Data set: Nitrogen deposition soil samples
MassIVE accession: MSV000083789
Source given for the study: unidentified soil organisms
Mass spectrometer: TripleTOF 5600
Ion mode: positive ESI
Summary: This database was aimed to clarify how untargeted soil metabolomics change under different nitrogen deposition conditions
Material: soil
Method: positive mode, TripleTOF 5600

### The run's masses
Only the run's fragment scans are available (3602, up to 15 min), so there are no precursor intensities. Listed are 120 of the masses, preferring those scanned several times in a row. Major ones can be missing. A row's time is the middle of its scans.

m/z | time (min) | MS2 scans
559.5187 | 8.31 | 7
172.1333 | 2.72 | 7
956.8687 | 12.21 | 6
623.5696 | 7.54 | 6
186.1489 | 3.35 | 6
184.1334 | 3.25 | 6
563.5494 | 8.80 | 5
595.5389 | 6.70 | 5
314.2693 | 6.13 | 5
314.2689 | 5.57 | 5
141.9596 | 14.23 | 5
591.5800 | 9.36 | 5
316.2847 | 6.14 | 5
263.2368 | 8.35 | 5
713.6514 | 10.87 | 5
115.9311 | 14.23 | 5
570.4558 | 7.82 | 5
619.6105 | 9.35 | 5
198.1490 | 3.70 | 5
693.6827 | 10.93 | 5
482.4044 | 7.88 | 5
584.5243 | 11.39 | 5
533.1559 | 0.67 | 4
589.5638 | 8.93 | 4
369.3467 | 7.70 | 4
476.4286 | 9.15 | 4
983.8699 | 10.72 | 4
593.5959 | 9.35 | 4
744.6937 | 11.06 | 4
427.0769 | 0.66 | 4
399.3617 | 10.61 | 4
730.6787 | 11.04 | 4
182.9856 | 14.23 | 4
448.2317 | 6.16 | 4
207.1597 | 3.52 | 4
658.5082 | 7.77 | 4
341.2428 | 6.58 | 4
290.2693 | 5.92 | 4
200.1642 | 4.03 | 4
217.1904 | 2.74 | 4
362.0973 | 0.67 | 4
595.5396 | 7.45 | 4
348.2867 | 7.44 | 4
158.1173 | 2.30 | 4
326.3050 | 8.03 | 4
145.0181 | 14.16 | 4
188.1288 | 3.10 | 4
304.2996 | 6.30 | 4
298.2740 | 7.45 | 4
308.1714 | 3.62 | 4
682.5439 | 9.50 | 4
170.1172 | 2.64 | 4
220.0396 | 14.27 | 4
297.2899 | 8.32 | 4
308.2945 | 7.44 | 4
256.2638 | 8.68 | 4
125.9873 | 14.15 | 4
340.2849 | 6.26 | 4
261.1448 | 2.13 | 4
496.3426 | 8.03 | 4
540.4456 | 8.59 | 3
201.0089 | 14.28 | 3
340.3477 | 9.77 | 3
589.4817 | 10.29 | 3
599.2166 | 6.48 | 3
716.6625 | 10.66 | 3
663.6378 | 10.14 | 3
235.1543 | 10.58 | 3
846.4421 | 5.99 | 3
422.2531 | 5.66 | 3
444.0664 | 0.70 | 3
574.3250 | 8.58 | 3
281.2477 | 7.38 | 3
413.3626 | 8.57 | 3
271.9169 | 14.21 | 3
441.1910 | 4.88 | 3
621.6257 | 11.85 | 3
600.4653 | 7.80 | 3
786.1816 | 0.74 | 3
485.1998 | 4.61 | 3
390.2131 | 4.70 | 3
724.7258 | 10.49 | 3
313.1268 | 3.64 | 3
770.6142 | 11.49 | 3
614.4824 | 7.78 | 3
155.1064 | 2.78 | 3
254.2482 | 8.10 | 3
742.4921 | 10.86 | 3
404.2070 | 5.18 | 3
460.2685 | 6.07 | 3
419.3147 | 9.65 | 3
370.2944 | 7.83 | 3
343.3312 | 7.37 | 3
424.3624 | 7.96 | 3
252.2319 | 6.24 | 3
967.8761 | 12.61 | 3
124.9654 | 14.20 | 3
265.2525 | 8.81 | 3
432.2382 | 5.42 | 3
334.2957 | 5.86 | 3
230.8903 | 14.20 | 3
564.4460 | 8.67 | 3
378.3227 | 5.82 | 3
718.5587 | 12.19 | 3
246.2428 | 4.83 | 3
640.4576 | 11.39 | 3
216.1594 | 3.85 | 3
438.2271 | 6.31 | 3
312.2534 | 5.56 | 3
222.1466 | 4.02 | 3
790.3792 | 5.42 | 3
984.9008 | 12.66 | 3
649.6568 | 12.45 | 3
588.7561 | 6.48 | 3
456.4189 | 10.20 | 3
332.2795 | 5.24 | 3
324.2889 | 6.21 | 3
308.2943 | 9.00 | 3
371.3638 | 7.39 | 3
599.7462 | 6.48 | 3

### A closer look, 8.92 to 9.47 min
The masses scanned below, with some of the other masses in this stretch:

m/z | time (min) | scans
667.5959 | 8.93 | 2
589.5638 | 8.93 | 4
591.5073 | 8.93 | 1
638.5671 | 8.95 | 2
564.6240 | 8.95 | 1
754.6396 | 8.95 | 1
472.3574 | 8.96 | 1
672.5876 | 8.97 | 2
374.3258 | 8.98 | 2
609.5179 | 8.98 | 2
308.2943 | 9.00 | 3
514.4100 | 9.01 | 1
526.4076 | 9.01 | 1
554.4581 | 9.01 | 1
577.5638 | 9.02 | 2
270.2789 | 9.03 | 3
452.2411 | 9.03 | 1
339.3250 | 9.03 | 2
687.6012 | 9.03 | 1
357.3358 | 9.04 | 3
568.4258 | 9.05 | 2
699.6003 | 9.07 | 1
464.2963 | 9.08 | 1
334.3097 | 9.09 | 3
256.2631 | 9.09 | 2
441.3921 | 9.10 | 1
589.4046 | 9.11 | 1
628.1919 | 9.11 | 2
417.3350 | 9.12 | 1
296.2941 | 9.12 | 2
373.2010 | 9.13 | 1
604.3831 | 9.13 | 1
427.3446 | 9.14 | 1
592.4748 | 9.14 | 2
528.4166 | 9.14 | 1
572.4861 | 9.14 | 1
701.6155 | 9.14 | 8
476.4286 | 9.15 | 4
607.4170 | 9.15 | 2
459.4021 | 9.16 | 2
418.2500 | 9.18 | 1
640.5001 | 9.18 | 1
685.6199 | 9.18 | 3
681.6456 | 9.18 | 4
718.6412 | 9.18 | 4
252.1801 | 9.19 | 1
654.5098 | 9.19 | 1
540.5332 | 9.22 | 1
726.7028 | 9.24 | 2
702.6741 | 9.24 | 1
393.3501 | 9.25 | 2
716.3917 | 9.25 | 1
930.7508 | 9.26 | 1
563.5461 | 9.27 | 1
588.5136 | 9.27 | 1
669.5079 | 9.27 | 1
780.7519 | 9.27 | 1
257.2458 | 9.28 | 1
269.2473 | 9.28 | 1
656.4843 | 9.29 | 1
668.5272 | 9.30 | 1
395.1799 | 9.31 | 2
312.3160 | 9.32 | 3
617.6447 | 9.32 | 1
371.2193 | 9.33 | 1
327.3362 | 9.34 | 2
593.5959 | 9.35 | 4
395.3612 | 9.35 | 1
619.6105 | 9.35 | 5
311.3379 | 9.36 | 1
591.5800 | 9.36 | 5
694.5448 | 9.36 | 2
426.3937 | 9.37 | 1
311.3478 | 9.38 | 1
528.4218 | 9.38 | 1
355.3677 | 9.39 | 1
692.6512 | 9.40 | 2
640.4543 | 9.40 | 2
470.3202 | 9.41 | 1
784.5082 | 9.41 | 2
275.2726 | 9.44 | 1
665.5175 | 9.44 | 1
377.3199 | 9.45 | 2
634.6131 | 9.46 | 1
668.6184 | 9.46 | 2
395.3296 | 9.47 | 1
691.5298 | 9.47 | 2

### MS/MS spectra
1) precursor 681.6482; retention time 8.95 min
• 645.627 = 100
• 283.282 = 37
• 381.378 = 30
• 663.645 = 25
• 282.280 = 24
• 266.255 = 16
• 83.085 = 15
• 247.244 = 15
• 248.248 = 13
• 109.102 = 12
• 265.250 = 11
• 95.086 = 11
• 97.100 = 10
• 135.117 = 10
Ion C42H85N2O4+, likely [M+H]+ of C42H84N2O4; structure open. (p = 0.86). Likely class: Fatty Acyls. This scan alone may not settle the call.
Peaks:
- 663.645 = C42H83N2O3+
- 645.627 = C42H81N2O2+
- 282.280 = C18H36NO+
- 247.244 = C18H31+
- 135.117 = C10H15+
- 109.102 = C8H13+
- 97.100 = C7H13+
- 95.086 = C7H11+
- 83.085 = C6H11+

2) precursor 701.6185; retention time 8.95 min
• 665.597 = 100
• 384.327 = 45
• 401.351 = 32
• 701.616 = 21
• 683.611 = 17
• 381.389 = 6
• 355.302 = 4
Tentatively CCCCCCC(O)CCCCCCCCCCC(=O)NCc1cccc(CNC(=O)CCCCCCCCCCC(O)CCCCCC)c1 or a related isomer (C44H80N2O4, [M+H]+). (p = 0.55). Likely class: Fatty Acyls.
Peaks:
- 701.616 = C44H81N2O4+ precursor
- 683.611 = C44H79N2O3+
- 665.597 = C44H77N2O2+
- 401.351 = C26H45N2O+
- 384.327 = C26H42NO+
- 355.302 = C25H39O+

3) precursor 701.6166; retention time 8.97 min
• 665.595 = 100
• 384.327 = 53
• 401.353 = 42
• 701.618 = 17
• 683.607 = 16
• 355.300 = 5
Tentatively CCCCCCC(O)CCCCCCCCCCC(=O)NCc1cccc(CNC(=O)CCCCCCCCCCC(O)CCCCCC)c1 or a related isomer (C44H80N2O4, [M+H]+). (p = 0.55). Likely class: Fatty Acyls.
Peaks:
- 701.618 = C44H81N2O4+ precursor
- 683.607 = C44H79N2O3+
- 665.595 = C44H77N2O2+
- 401.353 = C26H45N2O+
- 384.327 = C26H42NO+
- 355.300 = C25H39O+

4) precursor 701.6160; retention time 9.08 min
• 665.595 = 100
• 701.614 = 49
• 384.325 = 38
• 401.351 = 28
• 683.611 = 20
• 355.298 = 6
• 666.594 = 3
Tentatively CCCCCCC(O)CCCCCCCCCCC(=O)NCc1cccc(CNC(=O)CCCCCCCCCCC(O)CCCCCC)c1 or a related isomer (C44H80N2O4, [M+H]+). (p = 0.55). Likely class: Fatty Acyls.
Peaks:
- 701.614 = C44H81N2O4+ precursor
- 683.611 = C44H79N2O3+
- 665.595 = C44H77N2O2+
- 401.351 = C26H45N2O+
- 384.325 = C26H42NO+

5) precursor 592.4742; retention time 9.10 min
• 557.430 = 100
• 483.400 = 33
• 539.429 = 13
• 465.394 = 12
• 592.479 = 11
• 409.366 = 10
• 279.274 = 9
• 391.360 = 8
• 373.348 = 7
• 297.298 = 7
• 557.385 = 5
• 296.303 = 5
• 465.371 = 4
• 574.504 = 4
Best ion formula, uncertain: C32H66NO8+. This scan alone may not settle the call.

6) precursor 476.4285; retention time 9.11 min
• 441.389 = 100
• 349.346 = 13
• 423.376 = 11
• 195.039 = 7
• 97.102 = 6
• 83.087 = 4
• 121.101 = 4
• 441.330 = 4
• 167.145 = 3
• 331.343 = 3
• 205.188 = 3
Best ion formula, uncertain: C27H58NO5+. This ion alone may not settle the call.

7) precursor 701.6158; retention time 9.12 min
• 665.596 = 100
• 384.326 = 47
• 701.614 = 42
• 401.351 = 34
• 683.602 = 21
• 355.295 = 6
Tentatively CCCCCCC(O)CCCCCCCCCCC(=O)NCc1cccc(CNC(=O)CCCCCCCCCCC(O)CCCCCC)c1 or a related isomer (C44H80N2O4, [M+H]+). (p = 0.55). Likely class: Fatty Acyls.
Peaks:
- 701.614 = C44H81N2O4+ precursor
- 665.596 = C44H77N2O2+
- 401.351 = C26H45N2O+
- 384.326 = C26H42NO+
- 355.295 = C20H39N2O3+

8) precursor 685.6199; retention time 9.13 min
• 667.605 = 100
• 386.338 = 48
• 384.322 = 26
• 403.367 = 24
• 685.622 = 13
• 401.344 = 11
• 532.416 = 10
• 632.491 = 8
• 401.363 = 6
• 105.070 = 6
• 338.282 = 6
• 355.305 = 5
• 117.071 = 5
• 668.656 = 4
Best ion formula, uncertain: C44H81N2O3+. This scan alone may not settle the call.

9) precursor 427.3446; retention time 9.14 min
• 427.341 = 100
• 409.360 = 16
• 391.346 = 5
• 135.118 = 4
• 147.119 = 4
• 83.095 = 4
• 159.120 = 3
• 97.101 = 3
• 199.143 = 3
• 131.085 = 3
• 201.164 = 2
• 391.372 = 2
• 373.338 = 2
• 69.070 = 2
Fragments with one fitting formula: 135.118 C10H15+, 97.101 C7H13+, 69.070 C5H9+.

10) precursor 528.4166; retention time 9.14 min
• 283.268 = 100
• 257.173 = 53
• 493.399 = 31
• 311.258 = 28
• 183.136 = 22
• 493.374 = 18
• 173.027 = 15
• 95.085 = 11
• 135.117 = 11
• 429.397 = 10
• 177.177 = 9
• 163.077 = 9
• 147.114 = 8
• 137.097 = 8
Fragments with one fitting formula: 135.117 C10H15+.

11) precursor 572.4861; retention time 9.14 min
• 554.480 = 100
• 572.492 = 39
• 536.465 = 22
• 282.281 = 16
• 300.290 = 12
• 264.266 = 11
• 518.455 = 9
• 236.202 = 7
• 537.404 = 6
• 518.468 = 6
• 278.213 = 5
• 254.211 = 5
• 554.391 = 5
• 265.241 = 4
Tentatively the lipid Cer 33:1;O5 (C33H65NO6, [M+H]+). (p = 0.58).
Peaks:
- 572.492 = C33H66NO6+ precursor
- 554.480 = C33H64NO5+
- 536.465 = C33H62NO4+
- 518.455 = C33H60NO3+
- 300.290 = C18H38NO2+
- 282.281 = C18H36NO+
- 278.213 = C17H28NO2+
- 254.211 = C15H28NO2+
- 236.202 = C15H26NO+

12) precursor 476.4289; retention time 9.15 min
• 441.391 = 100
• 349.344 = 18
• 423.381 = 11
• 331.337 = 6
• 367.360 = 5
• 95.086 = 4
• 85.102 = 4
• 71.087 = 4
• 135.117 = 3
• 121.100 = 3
Likely the lipid MG 24:0;O (C27H54O5, [M+NH4]+). (p = 0.75).
Peaks:
- 441.391 = C27H53O4+
- 423.381 = C27H51O3+
- 367.360 = C24H47O2+
- 349.344 = C24H45O+
- 331.337 = C24H43+

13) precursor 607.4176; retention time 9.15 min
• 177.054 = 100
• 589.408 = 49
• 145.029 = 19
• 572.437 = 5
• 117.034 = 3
Ion C35H59O8+, likely [M+H]+ of C35H58O8; structure open. (p = 1.00). Likely class: Cinnamic acids and derivatives.
Peaks:
- 589.408 = C35H57O7+
- 177.054 = C10H9O3+
- 145.029 = C9H5O2+
Chance of each structure for C35H58O8 [M+H]+:
- COc1cc(C=CC(=O)OCC(O)COC(=O)CCCCCCCCCCCCCCCCCCCCCO)ccc1O (in silico), p=0.13
- COc1cc(C=CC(=O)OCCCCCCCCCCCCCCCCCCCCCC(=O)OCC(O)CO)ccc1O (in silico), p=0.09
- none of these, p=0.78

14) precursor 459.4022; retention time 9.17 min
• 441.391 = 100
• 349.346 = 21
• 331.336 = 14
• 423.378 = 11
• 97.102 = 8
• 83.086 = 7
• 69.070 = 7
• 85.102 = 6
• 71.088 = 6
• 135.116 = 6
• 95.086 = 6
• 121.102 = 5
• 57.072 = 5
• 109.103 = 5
Comes out with scan 12, and together they fit one molecule, C27H54O5, as [M+NH4]+ there and [M+H]+ here. Likely the lipid MG 24:0;O (C27H54O5, [M+H]+). (p = 0.70).
Peaks:
- 441.391 = C27H53O4+
- 349.346 = C24H45O+
- 331.336 = C24H43+
- 135.116 = C10H15+
- 121.102 = C9H13+
- 109.103 = C8H13+
- 97.102 = C7H13+
- 95.086 = C7H11+
- 85.102 = C6H13+
- 83.086 = C6H11+
- 69.070 = C5H9+

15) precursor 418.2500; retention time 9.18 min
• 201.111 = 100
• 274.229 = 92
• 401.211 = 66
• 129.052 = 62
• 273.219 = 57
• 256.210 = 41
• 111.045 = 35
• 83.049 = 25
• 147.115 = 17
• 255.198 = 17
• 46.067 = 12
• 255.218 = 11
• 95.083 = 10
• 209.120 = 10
Best ion formula, uncertain: C23H36N3O2S+. This scan alone may not settle the call. (p = 0.74).
Peaks:
- 273.219 = C19H29O+
- 256.210 = C15H30NS+
- 111.045 = C6H7O2+
- 83.049 = C5H7O+

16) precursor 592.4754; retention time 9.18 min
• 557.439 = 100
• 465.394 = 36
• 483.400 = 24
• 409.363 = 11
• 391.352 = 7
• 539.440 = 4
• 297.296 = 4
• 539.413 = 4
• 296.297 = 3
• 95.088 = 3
Tentatively bis[(2S)-2,3-dihydroxypropyl] hexacosanedioate, O=C(CCCCCCCCCCCCCCCCCCCCCCCCC(=O)OCC(O)CO)OCC(O)CO or a related isomer (C32H62O8, [M+NH4]+). (p = 0.51). Likely class: Glycerolipids.
Peaks:
- 557.439 = C32H61O7+
- 483.400 = C29H55O5+
- 465.394 = C29H53O4+

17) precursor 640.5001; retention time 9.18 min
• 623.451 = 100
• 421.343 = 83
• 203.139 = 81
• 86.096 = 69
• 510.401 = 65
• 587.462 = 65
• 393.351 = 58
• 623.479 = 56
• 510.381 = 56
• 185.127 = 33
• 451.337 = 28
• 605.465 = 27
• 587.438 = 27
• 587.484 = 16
Neutral losses: H2O + NH3 to 605.465. Fragments with one fitting formula: 86.096 C5H12N+.

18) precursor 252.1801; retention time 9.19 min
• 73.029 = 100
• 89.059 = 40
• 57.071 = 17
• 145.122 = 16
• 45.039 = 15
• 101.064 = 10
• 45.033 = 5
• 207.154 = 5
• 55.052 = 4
Ion C11H26NO5+, likely [M+NH4]+ of C11H22O5; structure open. (p = 0.95). Likely class: Carboxylic acids and derivatives.
Peaks:
- 145.122 = C8H17O2+
- 89.059 = C4H9O2+
- 73.029 = C3H5O2+
- 57.071 = C4H9+
- 45.033 = C2H5O+
Chance of each structure for C11H22O5 [M+NH4]+:
- 2-[2-(2-butoxyethoxy)ethoxy]ethyl formate, CCCCOCCOCCOCCOC=O, p=0.62
- none of these, p=0.38

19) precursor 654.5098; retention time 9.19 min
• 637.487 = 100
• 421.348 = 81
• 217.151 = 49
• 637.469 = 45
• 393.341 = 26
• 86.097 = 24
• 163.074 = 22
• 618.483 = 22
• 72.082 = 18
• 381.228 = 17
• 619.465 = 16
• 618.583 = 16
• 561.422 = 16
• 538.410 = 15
Neutral losses: NH3 to 637.487. Fragments with one fitting formula: 86.097 C5H12N+, 72.082 C4H10N+.

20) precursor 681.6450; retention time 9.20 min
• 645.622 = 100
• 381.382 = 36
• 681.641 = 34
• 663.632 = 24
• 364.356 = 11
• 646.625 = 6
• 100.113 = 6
Neutral losses: H2O to 663.632, 2 H2O to 645.622. Fragments with one fitting formula: 100.113 C6H14N+.

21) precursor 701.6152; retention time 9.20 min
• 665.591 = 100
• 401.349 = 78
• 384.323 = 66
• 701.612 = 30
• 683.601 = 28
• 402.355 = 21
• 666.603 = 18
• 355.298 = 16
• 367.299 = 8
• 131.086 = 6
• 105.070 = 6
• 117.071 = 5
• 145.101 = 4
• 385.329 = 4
Best ion formula, uncertain: C44H81N2O4+. (p = 0.83). Likely class: Fatty Acyls.
Peaks:
- 701.612 = C44H81N2O4+ precursor
- 131.086 = C10H11+
- 117.071 = C9H9+
- 105.070 = C8H9+

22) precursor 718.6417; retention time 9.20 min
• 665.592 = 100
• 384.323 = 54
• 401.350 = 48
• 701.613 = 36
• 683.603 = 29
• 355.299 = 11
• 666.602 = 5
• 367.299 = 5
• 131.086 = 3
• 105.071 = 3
Ion C44H84N3O4+, likely [M+NH4]+ of C44H80N2O4; structure open. (p = 0.72).
Peaks:
- 683.603 = C44H79N2O3+

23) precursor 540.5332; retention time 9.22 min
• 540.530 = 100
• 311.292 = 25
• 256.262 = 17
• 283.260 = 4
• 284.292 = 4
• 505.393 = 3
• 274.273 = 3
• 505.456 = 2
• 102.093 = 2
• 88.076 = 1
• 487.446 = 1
The ion is C34H70NO3+. (p = 0.99).
Peaks:
- 540.530 = C34H70NO3+ precursor
- 311.292 = C20H39O2+
- 274.273 = C16H36NO2+
- 256.262 = C16H34NO+
- 102.093 = C5H12NO+
- 88.076 = C4H10NO+

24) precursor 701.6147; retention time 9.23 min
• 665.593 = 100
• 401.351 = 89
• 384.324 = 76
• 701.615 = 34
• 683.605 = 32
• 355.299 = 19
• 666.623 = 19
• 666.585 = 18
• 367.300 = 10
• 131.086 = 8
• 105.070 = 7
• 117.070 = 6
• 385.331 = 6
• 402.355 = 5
Tentatively CCCCCCC(O)CCCCCCCCCCC(=O)NCc1cccc(CNC(=O)CCCCCCCCCCC(O)CCCCCC)c1 or a related isomer (C44H80N2O4, [M+H]+). (p = 0.53). Likely class: Fatty Acyls.
Peaks:
- 701.615 = C44H81N2O4+ precursor
- 683.605 = C44H79N2O3+
- 666.585 = C44H76NO3+
- 665.593 = C44H77N2O2+
- 401.351 = C26H45N2O+
- 385.331 = C23H45O4+
- 367.300 = C26H39O+
- 131.086 = C10H11+
- 117.070 = C9H9+
- 105.070 = C8H9+

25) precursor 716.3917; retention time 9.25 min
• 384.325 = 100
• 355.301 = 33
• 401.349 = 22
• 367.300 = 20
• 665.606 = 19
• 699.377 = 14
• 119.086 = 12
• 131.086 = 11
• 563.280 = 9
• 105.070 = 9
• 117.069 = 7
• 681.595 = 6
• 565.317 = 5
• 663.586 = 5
Fragments with one fitting formula: 131.086 C10H11+, 119.086 C9H11+, 105.070 C8H9+. Ranked ion formulas (unconfirmed): C46H54NO6+ 0.08.

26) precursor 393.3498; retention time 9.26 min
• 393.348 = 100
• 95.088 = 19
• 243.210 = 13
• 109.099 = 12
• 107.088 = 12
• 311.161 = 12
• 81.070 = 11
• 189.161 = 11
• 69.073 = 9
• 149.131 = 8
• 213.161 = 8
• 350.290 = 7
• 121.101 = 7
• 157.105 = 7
Fragments with one fitting formula: 81.070 C6H9+.

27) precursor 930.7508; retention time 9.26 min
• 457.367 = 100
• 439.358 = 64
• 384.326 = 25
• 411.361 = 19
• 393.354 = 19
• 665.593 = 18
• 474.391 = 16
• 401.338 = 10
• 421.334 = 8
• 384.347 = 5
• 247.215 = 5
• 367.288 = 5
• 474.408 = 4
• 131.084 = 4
Best ion formula, uncertain: C60H100NO6+. (p = 0.75). Likely class: Glycerolipids.
Peaks:
- 665.593 = C45H77O3+
- 474.408 = C34H52N+
- 457.367 = C30H49O3+
- 439.358 = C30H47O2+
- 421.334 = C26H45O4+
- 411.361 = C29H47O+
- 401.338 = C27H45O2+
- 393.354 = C29H45+
- 384.347 = C23H46NO3+
- 384.326 = C26H42NO+
- 131.084 = C10H11+

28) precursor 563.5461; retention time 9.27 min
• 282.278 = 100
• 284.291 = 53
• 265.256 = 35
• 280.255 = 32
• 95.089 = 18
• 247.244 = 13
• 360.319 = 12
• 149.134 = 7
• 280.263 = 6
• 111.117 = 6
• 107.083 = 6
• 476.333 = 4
Possibly a dimer of the ion at 282.278. Fragments with one fitting formula: 149.134 C11H17+, 111.117 C8H15+.

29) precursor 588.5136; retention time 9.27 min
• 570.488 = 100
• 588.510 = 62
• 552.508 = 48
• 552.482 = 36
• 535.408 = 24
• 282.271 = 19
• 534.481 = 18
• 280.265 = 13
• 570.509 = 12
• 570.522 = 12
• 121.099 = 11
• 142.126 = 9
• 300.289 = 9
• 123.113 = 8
Neutral losses: 3 H2O to 534.481.

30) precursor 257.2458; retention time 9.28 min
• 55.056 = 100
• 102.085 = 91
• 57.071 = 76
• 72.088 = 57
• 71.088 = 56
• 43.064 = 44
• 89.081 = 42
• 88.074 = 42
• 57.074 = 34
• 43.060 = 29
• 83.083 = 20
Best ion formula, uncertain: C16H33O2+.

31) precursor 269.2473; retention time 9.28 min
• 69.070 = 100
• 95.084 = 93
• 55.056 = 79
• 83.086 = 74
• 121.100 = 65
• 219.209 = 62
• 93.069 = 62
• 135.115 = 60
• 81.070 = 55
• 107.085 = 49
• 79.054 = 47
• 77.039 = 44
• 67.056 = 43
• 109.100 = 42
The ion is C17H33O2+. (p = 1.00). Likely class: Fatty Acyls.
Peaks:
- 219.209 = C16H27+
- 121.100 = C9H13+
- 109.100 = C8H13+
- 107.085 = C8H11+
- 95.084 = C7H11+
- 93.069 = C7H9+
- 83.086 = C6H11+
- 81.070 = C6H9+
- 79.054 = C6H7+
- 77.039 = C6H5+
- 69.070 = C5H9+
Chance of each structure for C17H34O3 [M+H-H2O]+:
- methyl 7-hydroxyhexadecanoate, CCCCCCCCCC(O)CCCCCC(=O)OC, p=0.07
- methyl 10-hydroxyhexadecanoate, CCCCCCC(O)CCCCCCCCC(=O)OC, p=0.07
- methyl 8-hydroxyhexadecanoate, CCCCCCCCC(O)CCCCCCC(=O)OC, p=0.06
- methyl 6-hydroxyhexadecanoate, CCCCCCCCCCC(O)CCCCC(=O)OC, p=0.05
- methyl 9-hydroxyhexadecanoate, CCCCCCCC(O)CCCCCCCC(=O)OC, p=0.03
- none of these, p=0.72

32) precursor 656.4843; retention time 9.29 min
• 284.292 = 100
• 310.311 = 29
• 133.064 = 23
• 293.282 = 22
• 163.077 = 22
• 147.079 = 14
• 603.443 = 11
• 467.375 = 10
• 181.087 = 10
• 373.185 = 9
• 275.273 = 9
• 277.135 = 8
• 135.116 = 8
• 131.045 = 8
No confident match or formula.

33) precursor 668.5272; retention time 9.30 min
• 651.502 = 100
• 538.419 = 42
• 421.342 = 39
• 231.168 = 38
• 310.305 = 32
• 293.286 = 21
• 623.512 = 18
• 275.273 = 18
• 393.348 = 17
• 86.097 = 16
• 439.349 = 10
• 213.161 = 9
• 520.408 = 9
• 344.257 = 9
Ion C36H70N5O6+, likely [M+NH4]+ of C36H66N4O6; structure open. (p = 0.96).
Peaks:
- 651.502 = C36H67N4O6+
- 623.512 = C35H67N4O5+
- 538.419 = C30H56N3O5+
- 393.348 = C24H45N2O2+
- 293.286 = C20H37O+
- 275.273 = C20H35+
- 213.161 = C11H21N2O2+
- 86.097 = C5H12N+

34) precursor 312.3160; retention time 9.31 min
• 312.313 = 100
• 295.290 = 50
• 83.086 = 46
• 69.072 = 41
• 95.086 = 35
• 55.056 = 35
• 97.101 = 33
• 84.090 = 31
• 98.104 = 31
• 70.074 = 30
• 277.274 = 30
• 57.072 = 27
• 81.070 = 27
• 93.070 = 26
Neutral losses: NH3 to 295.290. Fragments with one fitting formula: 97.101 C7H13+, 95.086 C7H11+, 93.070 C7H9+, 83.086 C6H11+.

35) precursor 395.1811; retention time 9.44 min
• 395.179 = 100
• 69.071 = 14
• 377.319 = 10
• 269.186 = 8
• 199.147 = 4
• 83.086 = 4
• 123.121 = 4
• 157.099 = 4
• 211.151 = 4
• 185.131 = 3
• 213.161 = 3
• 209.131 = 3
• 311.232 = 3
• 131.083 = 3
The ion is C22H28NaO5+. This ion alone may not settle the call. (p = 0.97).
Peaks:
- 395.179 = C22H28NaO5+ precursor
- 83.086 = C6H11+
- 69.071 = C5H9+

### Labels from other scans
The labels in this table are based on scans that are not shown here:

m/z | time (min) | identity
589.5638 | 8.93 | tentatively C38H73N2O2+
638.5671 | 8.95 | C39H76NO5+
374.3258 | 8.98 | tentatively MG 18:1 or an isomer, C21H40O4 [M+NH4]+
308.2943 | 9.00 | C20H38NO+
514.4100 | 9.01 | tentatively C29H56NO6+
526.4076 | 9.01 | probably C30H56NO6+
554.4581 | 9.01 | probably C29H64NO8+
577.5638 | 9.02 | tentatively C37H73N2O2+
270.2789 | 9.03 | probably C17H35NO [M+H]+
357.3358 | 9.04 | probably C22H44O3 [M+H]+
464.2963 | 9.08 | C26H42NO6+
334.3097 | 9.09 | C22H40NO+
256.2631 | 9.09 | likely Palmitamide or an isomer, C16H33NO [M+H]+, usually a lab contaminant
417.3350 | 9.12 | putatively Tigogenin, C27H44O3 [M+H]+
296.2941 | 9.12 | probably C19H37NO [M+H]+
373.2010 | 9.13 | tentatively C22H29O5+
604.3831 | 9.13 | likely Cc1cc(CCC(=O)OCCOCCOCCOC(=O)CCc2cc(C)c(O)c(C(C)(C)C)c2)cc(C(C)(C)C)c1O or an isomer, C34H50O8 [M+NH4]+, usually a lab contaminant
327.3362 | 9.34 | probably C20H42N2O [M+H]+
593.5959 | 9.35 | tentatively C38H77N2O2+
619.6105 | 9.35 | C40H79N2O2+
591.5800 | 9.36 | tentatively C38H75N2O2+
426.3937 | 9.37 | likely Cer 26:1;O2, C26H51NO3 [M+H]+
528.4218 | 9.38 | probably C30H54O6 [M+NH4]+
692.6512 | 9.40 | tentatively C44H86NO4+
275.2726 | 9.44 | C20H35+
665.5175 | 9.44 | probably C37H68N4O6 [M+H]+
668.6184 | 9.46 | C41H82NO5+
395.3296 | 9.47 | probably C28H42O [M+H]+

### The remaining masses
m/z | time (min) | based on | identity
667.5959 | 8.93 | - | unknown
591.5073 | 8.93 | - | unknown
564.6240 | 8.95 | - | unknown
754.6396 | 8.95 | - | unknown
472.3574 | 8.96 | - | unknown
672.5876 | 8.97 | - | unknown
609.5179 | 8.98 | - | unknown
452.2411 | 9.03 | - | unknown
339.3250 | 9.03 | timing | probably [M+H-H2O]+ of the molecule that gives 357.3358 (C22H44O3)
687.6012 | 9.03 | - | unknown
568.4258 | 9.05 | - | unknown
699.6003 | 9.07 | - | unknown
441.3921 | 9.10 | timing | probably [M+H-H2O]+ of the molecule that gives 459.4021 (likely MG 24:0;O)
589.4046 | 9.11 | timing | probably [M+H-H2O]+ of the molecule that gives 607.4170 (C35H58O8)
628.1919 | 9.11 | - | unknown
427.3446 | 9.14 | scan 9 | unknown
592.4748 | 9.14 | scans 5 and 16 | tentatively bis[(2S)-2,3-dihydroxypropyl] hexacosanedioate or an isomer, C32H62O8 [M+NH4]+
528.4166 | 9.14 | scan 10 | unknown
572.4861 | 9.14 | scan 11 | tentatively Cer 33:1;O5, C33H65NO6 [M+H]+
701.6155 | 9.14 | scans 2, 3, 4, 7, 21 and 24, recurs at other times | tentatively CCCCCCC(O)CCCCCCCCCCC(=O)NCc1cccc(CNC(=O)CCCCCCCCCCC(O)CCCCCC)c1 or an isomer, C44H80N2O4 [M+H]+, usually a lab contaminant (perhaps background, or a peak's tail)
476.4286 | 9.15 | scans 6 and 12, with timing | probably [M+NH4]+ of the molecule that gives 459.4021 (likely MG 24:0;O)
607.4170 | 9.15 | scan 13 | probably C35H58O8 [M+H]+
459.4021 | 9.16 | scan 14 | likely MG 24:0;O, C27H54O5 [M+H]+
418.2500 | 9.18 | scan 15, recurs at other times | tentatively C23H36N3O2S+ (perhaps background, or a peak's tail)
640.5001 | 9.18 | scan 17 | unknown
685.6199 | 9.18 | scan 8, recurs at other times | tentatively C44H81N2O3+ (perhaps background, or a peak's tail)
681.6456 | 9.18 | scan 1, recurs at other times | probably C42H84N2O4 [M+H]+ (perhaps background, or a peak's tail)
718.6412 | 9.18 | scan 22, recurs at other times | probably C44H80N2O4 [M+NH4]+ (perhaps background, or a peak's tail)
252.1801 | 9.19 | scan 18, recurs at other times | probably C11H22O5 [M+NH4]+ (perhaps background, or a peak's tail)
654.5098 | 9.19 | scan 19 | unknown
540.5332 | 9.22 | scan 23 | C34H70NO3+
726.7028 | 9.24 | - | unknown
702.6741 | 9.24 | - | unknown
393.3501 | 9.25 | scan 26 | unknown
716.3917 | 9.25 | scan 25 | unknown
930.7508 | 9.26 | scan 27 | tentatively C60H100NO6+
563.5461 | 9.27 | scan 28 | unknown
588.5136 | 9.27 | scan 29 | unknown
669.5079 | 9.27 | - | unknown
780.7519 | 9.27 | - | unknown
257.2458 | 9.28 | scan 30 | tentatively C16H33O2+
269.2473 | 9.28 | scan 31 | C17H33O2+
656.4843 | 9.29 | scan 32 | unknown
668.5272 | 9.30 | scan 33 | probably C36H66N4O6 [M+NH4]+
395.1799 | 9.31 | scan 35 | probably C22H28NaO5+
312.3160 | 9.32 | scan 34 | unknown
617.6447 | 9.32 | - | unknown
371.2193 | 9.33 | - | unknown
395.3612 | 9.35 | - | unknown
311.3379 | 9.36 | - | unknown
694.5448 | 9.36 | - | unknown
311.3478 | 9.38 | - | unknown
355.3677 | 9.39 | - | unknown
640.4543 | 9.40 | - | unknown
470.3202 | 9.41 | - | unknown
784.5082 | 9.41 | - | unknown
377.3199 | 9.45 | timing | probably [M+H-H2O]+ of the molecule that gives 395.3296 (C28H42O)
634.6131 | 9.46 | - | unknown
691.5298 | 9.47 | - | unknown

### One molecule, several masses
- At 9.04 min, 2 masses probably come from one molecule, C22H44O3: 357.3358 [M+H]+ and 339.3250 [M+H-H2O]+.
- At 9.15 min, 2 masses probably come from one molecule, C35H58O8: 607.4170 [M+H]+ and 589.4046 [M+H-H2O]+.
- At 9.16 min, 3 masses probably come from one molecule, likely MG 24:0;O (C27H54O5): 459.4021 [M+H]+, 476.4286 [M+NH4]+ and 441.3921 [M+H-H2O]+.
- At 9.47 min, 2 masses probably come from one molecule, C28H42O: 395.3296 [M+H]+ and 377.3199 [M+H-H2O]+.